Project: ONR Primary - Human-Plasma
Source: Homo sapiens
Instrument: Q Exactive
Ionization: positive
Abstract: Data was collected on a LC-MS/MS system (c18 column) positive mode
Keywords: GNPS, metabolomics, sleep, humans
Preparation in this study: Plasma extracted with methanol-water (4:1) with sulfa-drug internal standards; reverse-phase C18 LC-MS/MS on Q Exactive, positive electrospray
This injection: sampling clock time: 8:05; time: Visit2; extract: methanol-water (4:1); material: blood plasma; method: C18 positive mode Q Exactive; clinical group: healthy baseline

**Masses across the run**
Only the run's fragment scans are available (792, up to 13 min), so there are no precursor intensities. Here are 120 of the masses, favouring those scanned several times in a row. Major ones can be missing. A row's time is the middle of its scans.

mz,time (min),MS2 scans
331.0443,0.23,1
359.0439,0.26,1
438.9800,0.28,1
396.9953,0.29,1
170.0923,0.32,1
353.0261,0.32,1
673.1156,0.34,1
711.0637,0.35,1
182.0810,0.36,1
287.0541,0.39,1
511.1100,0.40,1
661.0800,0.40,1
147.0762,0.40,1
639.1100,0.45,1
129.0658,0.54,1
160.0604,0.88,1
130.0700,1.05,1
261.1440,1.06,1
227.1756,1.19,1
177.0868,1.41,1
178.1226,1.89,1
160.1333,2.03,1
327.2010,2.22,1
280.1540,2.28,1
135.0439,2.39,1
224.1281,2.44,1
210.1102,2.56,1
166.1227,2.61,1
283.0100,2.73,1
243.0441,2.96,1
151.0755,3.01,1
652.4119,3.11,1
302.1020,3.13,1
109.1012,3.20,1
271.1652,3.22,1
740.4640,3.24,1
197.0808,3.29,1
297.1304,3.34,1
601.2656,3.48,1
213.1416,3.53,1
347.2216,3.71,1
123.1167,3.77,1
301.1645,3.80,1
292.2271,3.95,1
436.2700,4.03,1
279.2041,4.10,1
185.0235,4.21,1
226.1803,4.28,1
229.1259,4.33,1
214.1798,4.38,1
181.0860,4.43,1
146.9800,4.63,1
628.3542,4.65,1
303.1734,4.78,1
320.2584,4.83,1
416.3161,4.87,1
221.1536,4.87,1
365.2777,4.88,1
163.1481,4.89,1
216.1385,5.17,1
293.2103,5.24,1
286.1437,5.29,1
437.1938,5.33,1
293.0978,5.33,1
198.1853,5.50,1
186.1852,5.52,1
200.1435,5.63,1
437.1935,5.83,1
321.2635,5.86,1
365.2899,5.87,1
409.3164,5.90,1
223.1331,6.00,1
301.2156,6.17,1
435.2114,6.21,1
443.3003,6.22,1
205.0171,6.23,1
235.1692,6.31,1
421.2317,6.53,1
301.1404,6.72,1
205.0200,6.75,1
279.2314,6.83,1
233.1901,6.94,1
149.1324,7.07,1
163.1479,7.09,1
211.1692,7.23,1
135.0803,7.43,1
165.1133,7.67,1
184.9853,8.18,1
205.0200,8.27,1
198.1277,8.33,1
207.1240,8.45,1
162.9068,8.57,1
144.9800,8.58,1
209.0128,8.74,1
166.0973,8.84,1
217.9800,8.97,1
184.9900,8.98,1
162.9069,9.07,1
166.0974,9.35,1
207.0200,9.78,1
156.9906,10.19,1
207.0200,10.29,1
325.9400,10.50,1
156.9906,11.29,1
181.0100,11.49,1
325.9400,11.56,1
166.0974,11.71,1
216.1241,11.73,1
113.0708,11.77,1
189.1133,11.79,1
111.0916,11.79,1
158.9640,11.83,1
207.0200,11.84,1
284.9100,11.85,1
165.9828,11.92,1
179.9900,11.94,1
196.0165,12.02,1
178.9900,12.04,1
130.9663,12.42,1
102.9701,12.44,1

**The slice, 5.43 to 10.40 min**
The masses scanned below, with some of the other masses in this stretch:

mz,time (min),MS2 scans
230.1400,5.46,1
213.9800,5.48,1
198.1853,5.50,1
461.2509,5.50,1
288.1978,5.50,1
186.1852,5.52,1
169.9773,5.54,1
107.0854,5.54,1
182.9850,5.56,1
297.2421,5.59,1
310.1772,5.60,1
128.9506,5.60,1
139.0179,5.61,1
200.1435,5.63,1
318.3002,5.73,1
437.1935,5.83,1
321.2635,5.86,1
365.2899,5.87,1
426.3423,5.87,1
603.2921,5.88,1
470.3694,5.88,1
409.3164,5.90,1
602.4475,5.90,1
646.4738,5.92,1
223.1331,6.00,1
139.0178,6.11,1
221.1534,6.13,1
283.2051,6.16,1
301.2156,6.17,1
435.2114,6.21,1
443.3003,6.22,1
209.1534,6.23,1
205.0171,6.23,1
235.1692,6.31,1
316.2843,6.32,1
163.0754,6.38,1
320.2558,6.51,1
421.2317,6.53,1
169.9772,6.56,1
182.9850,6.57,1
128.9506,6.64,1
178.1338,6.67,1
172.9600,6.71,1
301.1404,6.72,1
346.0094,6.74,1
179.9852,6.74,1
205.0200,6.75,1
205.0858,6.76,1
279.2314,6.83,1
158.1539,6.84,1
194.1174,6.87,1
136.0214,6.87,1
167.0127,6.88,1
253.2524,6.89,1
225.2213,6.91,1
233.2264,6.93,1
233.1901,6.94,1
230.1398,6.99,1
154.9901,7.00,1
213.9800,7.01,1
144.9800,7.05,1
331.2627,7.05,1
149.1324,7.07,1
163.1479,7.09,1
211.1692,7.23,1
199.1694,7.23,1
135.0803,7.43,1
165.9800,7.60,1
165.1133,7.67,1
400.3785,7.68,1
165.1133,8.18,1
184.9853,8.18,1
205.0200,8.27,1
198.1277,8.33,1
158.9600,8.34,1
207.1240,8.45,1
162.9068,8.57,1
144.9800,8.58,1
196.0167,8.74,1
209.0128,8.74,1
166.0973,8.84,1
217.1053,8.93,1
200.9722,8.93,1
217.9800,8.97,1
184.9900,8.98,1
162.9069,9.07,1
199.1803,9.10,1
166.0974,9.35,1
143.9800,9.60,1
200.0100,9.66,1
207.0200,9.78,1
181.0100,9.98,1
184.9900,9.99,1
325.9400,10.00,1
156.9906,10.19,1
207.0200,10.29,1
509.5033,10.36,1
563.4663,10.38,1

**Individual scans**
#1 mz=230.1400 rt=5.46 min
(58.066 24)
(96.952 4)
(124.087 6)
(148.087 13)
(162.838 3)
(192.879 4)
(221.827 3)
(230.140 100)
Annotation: Tentative composition C12H16N5+.
Peak formulas, by exact mass: 230.140 C12H16N5+ (precursor); 148.087 C8H10N3+; 124.087 C6H10N3+; 58.066 C3H8N+
Chance of each structure for C12H15N5 [M+H]+: Cc1cc(Nc2cc(C)nc(C)n2)nc(C)n1, p=0.45; none of these, p=0.55

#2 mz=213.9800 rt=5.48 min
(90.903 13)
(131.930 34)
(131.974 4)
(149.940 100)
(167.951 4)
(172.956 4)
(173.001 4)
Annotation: Reads as inorganic or metal-containing ion.

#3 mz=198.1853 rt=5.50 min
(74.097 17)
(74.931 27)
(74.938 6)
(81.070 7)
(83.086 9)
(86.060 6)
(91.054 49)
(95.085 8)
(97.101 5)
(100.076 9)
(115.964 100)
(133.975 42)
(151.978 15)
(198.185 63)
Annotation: The ion is C12H24NO+. A better scan would help confirm this. Much of the strong signal is not assigned to this ion.

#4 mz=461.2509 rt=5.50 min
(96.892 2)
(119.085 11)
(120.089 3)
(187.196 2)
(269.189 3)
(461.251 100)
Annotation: Tentative composition C24H38NaO7+. A better scan would help confirm this.
Peak formulas, by exact mass: 461.251 C24H38NaO7+ (precursor); 269.189 C19H25O+; 119.085 C9H11+

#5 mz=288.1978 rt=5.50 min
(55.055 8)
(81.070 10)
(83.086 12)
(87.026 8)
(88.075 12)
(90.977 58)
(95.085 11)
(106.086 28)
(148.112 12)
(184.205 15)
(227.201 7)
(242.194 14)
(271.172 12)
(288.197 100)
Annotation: Low-mass fragments fit 106.086 C4H12NO2+, 95.085 C7H11+, 88.075 C4H10NO+, 83.086 C6H11+, 81.070 C6H9+. No confident formula. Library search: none.

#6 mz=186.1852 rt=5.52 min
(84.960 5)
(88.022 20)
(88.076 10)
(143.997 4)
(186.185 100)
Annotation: The ion is C11H24NO+. A better scan would help confirm this.

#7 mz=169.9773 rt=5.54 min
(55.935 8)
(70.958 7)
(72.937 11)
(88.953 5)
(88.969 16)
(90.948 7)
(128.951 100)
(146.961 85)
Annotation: Reads as inorganic or metal-containing ion.

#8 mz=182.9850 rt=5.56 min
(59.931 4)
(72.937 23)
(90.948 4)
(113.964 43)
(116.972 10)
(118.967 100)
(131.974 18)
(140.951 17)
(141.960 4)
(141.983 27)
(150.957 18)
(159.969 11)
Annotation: Reads as inorganic or metal-containing ion.

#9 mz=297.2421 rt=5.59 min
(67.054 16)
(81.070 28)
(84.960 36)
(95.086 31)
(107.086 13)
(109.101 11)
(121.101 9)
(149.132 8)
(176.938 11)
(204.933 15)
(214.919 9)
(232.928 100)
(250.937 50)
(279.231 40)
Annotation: The ion is C18H33O3+. Much of the strong signal is not assigned to this ion.

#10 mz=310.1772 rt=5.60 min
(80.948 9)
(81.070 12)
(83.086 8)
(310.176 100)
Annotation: Ion C18H25NNaO2+, likely [M+Na]+ of C18H25NO2; structure open. Another ion of the same compound would help confirm this.
Peak formulas, by exact mass: 310.176 C18H25NNaO2+ (precursor); 83.086 C6H11+; 81.070 C6H9+

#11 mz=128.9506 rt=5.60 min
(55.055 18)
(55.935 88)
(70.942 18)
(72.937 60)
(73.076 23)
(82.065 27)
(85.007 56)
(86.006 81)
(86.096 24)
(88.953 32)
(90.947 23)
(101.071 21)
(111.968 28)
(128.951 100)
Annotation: Likely iron adduct ion: FeC2H3NO2+. A better scan would help confirm this.

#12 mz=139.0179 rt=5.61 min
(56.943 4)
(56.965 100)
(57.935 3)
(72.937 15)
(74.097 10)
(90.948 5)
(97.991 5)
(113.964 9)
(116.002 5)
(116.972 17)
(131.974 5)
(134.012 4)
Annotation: Reads as inorganic or metal-containing ion.

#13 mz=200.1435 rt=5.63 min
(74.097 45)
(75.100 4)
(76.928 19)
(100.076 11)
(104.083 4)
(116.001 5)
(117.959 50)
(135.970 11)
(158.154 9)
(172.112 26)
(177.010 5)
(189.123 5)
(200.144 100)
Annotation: The ion is C14H18N+. A better scan would help confirm this.

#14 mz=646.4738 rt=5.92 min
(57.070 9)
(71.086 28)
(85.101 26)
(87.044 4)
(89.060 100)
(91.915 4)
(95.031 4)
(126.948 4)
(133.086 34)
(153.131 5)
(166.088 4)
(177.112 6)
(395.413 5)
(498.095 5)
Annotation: Ion C31H68NO12+, likely [M+NH4]+ of C31H64O12; structure open. Likely class: Organooxygen compounds.
Peak formulas, by exact mass: 177.112 C8H17O4+; 133.086 C6H13O3+; 89.060 C4H9O2+; 87.044 C4H7O2+; 85.101 C6H13+; 71.086 C5H11+; 57.070 C4H9+
Chance of each structure for C31H64O12 [M+NH4]+: CCCCCCCCCOCCOCCOCCOCCOCCOCCOCCOCCOCCOCCOCCO, p=0.45; none of these, p=0.55

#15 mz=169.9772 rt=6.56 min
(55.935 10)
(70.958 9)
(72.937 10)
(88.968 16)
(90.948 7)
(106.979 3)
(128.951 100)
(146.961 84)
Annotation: Reads as inorganic or metal-containing ion.

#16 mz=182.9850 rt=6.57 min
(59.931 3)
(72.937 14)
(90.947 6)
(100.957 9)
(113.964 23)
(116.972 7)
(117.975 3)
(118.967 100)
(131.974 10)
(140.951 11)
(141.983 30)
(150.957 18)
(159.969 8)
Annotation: Reads as inorganic or metal-containing ion.

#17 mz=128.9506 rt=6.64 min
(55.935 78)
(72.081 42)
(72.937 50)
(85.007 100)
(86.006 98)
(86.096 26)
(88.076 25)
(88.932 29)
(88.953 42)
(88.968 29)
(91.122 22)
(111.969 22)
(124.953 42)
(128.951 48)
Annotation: Reads as inorganic or metal-containing ion. A better scan would help confirm this.

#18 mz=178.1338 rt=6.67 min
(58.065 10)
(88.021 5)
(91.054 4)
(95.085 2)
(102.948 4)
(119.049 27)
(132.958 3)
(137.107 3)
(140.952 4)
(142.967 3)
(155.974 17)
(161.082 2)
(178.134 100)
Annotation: Tentative composition C10H16N3+. The call may need more than this one scan.

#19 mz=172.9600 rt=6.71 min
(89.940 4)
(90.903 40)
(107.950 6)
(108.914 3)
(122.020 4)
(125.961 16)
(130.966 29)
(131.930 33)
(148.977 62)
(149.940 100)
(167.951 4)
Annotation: Reads as inorganic or metal-containing ion.

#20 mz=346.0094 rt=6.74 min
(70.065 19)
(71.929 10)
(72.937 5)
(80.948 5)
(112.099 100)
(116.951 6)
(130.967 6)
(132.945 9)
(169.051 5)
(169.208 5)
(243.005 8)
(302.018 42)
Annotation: Low-mass fragments fit 169.051 C9H5N4+, 70.065 C4H8N+. No confident formula. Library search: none.

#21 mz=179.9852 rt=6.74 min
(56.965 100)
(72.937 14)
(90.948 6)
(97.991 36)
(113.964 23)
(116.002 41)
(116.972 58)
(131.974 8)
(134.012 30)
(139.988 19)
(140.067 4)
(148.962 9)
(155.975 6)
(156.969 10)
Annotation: Reads as inorganic or metal-containing ion.

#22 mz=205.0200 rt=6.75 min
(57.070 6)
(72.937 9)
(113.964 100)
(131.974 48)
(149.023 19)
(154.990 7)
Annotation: Reads as inorganic or metal-containing ion.

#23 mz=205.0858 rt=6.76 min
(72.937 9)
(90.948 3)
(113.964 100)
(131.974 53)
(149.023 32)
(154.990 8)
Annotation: The ion is C12H13O3+. A better scan would help confirm this. Much of the strong signal is not assigned to this ion.

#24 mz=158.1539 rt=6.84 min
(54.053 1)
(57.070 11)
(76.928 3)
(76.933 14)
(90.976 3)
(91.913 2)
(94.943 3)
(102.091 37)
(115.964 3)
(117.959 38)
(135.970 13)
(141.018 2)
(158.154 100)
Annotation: Ion C9H20NO+, likely [M+H]+ of C9H19NO; structure open.

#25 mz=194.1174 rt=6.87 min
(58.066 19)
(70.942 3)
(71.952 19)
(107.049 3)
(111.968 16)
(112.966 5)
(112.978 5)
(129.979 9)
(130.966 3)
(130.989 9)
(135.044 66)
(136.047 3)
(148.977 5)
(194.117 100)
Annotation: Ion C11H16NO2+, likely [M]+ of C11H16NO2; structure open.
Peak formulas, by exact mass: 194.117 C11H16NO2+ (precursor); 135.044 C8H7O2+; 107.049 C7H7O+; 58.066 C3H8N+
Chance of each structure for C11H16NO2 [M]+: (4-carboxyphenyl)methyl-trimethylazanium, C[N+](C)(C)Cc1ccc(C(=O)O)cc1, p=0.48; (3-carboxyphenyl)methyl-trimethylazanium, C[N+](C)(C)Cc1cccc(C(=O)O)c1, p=0.03; none of these, p=0.49

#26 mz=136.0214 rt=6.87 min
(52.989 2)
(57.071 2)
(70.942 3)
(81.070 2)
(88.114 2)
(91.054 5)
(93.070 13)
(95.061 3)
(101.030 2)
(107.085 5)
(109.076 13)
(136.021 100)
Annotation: Reads as inorganic or metal-containing ion. A better scan would help confirm this.

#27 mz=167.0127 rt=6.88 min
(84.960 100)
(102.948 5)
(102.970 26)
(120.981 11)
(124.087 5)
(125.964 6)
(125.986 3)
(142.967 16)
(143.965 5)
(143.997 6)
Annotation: Reads as inorganic or metal-containing ion.

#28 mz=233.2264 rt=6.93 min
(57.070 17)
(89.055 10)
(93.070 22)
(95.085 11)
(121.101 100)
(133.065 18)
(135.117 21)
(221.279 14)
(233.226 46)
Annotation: The ion is C17H29+.
Peak formulas, by exact mass: 233.226 C17H29+ (precursor); 135.117 C10H15+; 121.101 C9H13+; 95.085 C7H11+; 93.070 C7H9+; 57.070 C4H9+

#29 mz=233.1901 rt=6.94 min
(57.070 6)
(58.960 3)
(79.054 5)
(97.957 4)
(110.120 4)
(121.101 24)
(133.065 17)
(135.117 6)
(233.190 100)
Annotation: Ion C16H25O+, likely [M+H]+ of C16H24O; structure open.
Peak formulas, by exact mass: 233.190 C16H25O+ (precursor); 135.117 C10H15+; 133.065 C9H9O+; 121.101 C9H13+; 79.054 C6H7+; 57.070 C4H9+
Chance of each structure for C16H24O [M+H]+: p-Octylacetophenone, CCCCCCCCc1ccc(C(C)=O)cc1, p=0.16; none of these, p=0.84

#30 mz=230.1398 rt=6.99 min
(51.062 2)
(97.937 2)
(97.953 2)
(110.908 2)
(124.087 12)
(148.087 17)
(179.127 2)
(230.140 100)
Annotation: The ion is C12H16N5+. A better scan would help confirm this.
Peak formulas, by exact mass: 230.140 C12H16N5+ (precursor); 148.087 C8H10N3+; 124.087 C6H10N3+

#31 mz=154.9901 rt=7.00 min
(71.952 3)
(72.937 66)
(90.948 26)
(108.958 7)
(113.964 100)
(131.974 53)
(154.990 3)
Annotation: Reads as inorganic or metal-containing ion.

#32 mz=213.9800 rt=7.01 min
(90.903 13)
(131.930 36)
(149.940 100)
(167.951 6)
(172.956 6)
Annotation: Reads as inorganic or metal-containing ion.

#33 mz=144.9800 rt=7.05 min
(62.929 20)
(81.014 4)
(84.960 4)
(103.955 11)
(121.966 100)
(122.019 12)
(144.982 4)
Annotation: Reads as inorganic or metal-containing ion.

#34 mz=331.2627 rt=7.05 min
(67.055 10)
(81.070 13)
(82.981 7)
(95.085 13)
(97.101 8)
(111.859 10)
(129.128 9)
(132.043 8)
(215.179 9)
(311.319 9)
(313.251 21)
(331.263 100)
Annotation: Tentative composition C22H35O2+.
Peak formulas, by exact mass: 331.263 C22H35O2+ (precursor); 313.251 C22H33O+; 215.179 C16H23+; 129.128 C8H17O+; 97.101 C7H13+; 95.085 C7H11+; 81.070 C6H9+; 67.055 C5H7+
Chance of each structure for C22H34O2 [M+H]+: Anagestone, CC(=O)C1(O)CCC2C3CC(C)C4=CCCCC4(C)C3CCC21C, p=0.17; CC1CC2=CC(=O)C(CCCO)CC2C2CCC3(C)CCCC3C12, p=0.07; CC(=O)C1C(C)CC2C3CC=C4CC(O)CCC4(C)C3CCC21C, p=0.04; none of these, p=0.72

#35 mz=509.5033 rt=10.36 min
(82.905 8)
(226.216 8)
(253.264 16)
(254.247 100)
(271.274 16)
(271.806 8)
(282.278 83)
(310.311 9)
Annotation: Ion C32H65N2O2+, likely [M+H]+ of C32H64N2O2; structure open. Likely class: Fatty Acyls.
Peak formulas, by exact mass: 310.311 C20H40NO+; 282.278 C18H36NO+; 271.274 C16H35N2O+; 254.247 C16H32NO+; 253.264 C16H33N2+; 226.216 C14H28NO+
Chance of each structure for C32H64N2O2 [M+H]+: N-[2-(tetradecanoylamino)ethyl]hexadecanamide, CCCCCCCCCCCCCCCC(=O)NCCNC(=O)CCCCCCCCCCCCC, p=0.50; none of these, p=0.50

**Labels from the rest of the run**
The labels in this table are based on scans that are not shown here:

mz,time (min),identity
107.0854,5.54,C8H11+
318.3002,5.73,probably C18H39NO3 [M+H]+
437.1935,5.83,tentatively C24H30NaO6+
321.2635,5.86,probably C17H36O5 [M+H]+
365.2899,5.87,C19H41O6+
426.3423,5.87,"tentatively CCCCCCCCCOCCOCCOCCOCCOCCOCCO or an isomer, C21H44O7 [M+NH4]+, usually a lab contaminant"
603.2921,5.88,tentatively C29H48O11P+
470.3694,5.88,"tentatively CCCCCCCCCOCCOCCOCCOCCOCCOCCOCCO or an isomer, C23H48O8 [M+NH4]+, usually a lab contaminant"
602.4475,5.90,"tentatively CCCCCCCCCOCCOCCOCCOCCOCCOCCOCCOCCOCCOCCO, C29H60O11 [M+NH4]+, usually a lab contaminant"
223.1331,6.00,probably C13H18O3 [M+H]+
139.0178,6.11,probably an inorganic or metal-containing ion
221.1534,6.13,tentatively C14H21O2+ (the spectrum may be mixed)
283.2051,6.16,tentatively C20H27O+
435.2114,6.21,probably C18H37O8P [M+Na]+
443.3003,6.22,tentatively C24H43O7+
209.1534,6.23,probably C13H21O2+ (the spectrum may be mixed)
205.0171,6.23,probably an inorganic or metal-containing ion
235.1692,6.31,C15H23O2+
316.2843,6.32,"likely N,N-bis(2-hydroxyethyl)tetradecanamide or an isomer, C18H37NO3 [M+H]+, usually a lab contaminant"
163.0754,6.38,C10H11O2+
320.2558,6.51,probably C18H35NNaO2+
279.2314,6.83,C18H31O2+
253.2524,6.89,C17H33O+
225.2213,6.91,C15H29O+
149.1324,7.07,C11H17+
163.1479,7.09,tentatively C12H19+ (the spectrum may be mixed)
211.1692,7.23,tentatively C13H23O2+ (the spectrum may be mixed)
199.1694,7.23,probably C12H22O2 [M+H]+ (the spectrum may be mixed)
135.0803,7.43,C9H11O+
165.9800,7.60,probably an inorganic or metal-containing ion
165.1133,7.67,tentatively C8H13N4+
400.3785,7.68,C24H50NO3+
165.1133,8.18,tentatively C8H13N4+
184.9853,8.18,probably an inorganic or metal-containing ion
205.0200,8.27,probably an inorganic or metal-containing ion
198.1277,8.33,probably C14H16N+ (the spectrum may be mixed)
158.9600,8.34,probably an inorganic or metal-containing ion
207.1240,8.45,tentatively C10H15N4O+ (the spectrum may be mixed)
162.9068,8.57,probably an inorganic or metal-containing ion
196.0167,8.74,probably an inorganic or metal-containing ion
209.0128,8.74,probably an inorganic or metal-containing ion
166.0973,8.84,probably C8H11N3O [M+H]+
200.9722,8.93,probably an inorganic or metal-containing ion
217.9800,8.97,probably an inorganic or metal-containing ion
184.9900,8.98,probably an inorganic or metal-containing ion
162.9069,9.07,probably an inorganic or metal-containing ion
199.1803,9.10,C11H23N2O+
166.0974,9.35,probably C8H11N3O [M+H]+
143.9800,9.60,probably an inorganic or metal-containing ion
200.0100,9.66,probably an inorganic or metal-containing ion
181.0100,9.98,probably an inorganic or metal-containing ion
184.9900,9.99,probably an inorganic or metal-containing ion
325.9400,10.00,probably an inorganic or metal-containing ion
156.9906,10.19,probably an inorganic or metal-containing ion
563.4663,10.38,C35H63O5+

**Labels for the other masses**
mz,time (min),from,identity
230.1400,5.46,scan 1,tentatively C12H16N5+
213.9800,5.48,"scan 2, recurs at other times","probably an inorganic or metal-containing ion (perhaps background, or a peak's tail)"
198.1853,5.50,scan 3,probably C12H24NO+ (the spectrum may be mixed)
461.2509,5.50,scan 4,tentatively C24H38NaO7+
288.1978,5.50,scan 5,not assigned
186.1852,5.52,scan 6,probably C11H24NO+
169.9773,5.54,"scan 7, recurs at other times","probably an inorganic or metal-containing ion (perhaps background, or a peak's tail)"
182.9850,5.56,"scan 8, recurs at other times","probably an inorganic or metal-containing ion (perhaps background, or a peak's tail)"
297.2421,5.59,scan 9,probably C18H33O3+ (the spectrum may be mixed)
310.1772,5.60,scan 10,probably C18H25NO2 [M+Na]+
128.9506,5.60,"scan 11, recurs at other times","probably an iron adduct ion (perhaps background, or a peak's tail)"
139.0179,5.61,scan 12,probably an inorganic or metal-containing ion
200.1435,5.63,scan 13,probably C14H18N+
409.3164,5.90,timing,"probably [M+H]+ of the molecule that gives 426.3423 (tentatively CCCCCCCCCOCCOCCOCCOCCOCCOCCO or an isomer), usually a lab contaminant"
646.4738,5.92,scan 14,"probably C31H64O12 [M+NH4]+, in a PEG-type series, so probably a contaminant"
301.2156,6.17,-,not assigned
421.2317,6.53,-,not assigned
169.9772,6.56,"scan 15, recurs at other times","probably an inorganic or metal-containing ion (perhaps background, or a peak's tail)"
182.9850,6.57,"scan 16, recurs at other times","probably an inorganic or metal-containing ion (perhaps background, or a peak's tail)"
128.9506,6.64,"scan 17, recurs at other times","probably an inorganic or metal-containing ion (perhaps background, or a peak's tail)"
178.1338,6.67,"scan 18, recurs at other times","tentatively C10H16N3+ (perhaps background, or a peak's tail)"
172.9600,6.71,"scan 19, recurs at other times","probably an inorganic or metal-containing ion (perhaps background, or a peak's tail)"
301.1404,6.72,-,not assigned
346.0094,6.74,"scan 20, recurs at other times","not assigned (perhaps background, or a peak's tail)"
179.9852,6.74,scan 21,probably an inorganic or metal-containing ion
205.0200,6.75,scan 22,probably an inorganic or metal-containing ion
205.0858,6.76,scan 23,probably C12H13O3+ (the spectrum may be mixed)
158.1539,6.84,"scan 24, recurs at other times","probably C9H19NO [M+H]+ (perhaps background, or a peak's tail)"
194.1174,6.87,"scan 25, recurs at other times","probably C11H16NO2 [M]+ (perhaps background, or a peak's tail)"
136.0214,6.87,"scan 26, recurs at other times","probably an inorganic or metal-containing ion (perhaps background, or a peak's tail)"
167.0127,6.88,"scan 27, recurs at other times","probably an inorganic or metal-containing ion (perhaps background, or a peak's tail)"
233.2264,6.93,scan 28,C17H29+
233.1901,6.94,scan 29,probably C16H24O [M+H]+
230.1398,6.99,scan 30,probably C12H16N5+
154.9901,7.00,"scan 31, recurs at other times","probably an inorganic or metal-containing ion (perhaps background, or a peak's tail)"
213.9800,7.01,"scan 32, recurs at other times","probably an inorganic or metal-containing ion (perhaps background, or a peak's tail)"
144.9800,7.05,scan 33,probably an inorganic or metal-containing ion
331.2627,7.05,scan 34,tentatively C22H35O2+
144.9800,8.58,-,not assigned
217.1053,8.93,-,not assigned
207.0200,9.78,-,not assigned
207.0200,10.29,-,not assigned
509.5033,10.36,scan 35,probably C32H64N2O2 [M+H]+

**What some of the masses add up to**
- At 5.87 min, 2 masses probably come from one molecule, tentatively CCCCCCCCCOCCOCCOCCOCCOCCOCCO or an isomer (C21H44O7), usually a lab contaminant: 426.3423 [M+NH4]+ and 409.3164 [M+H]+.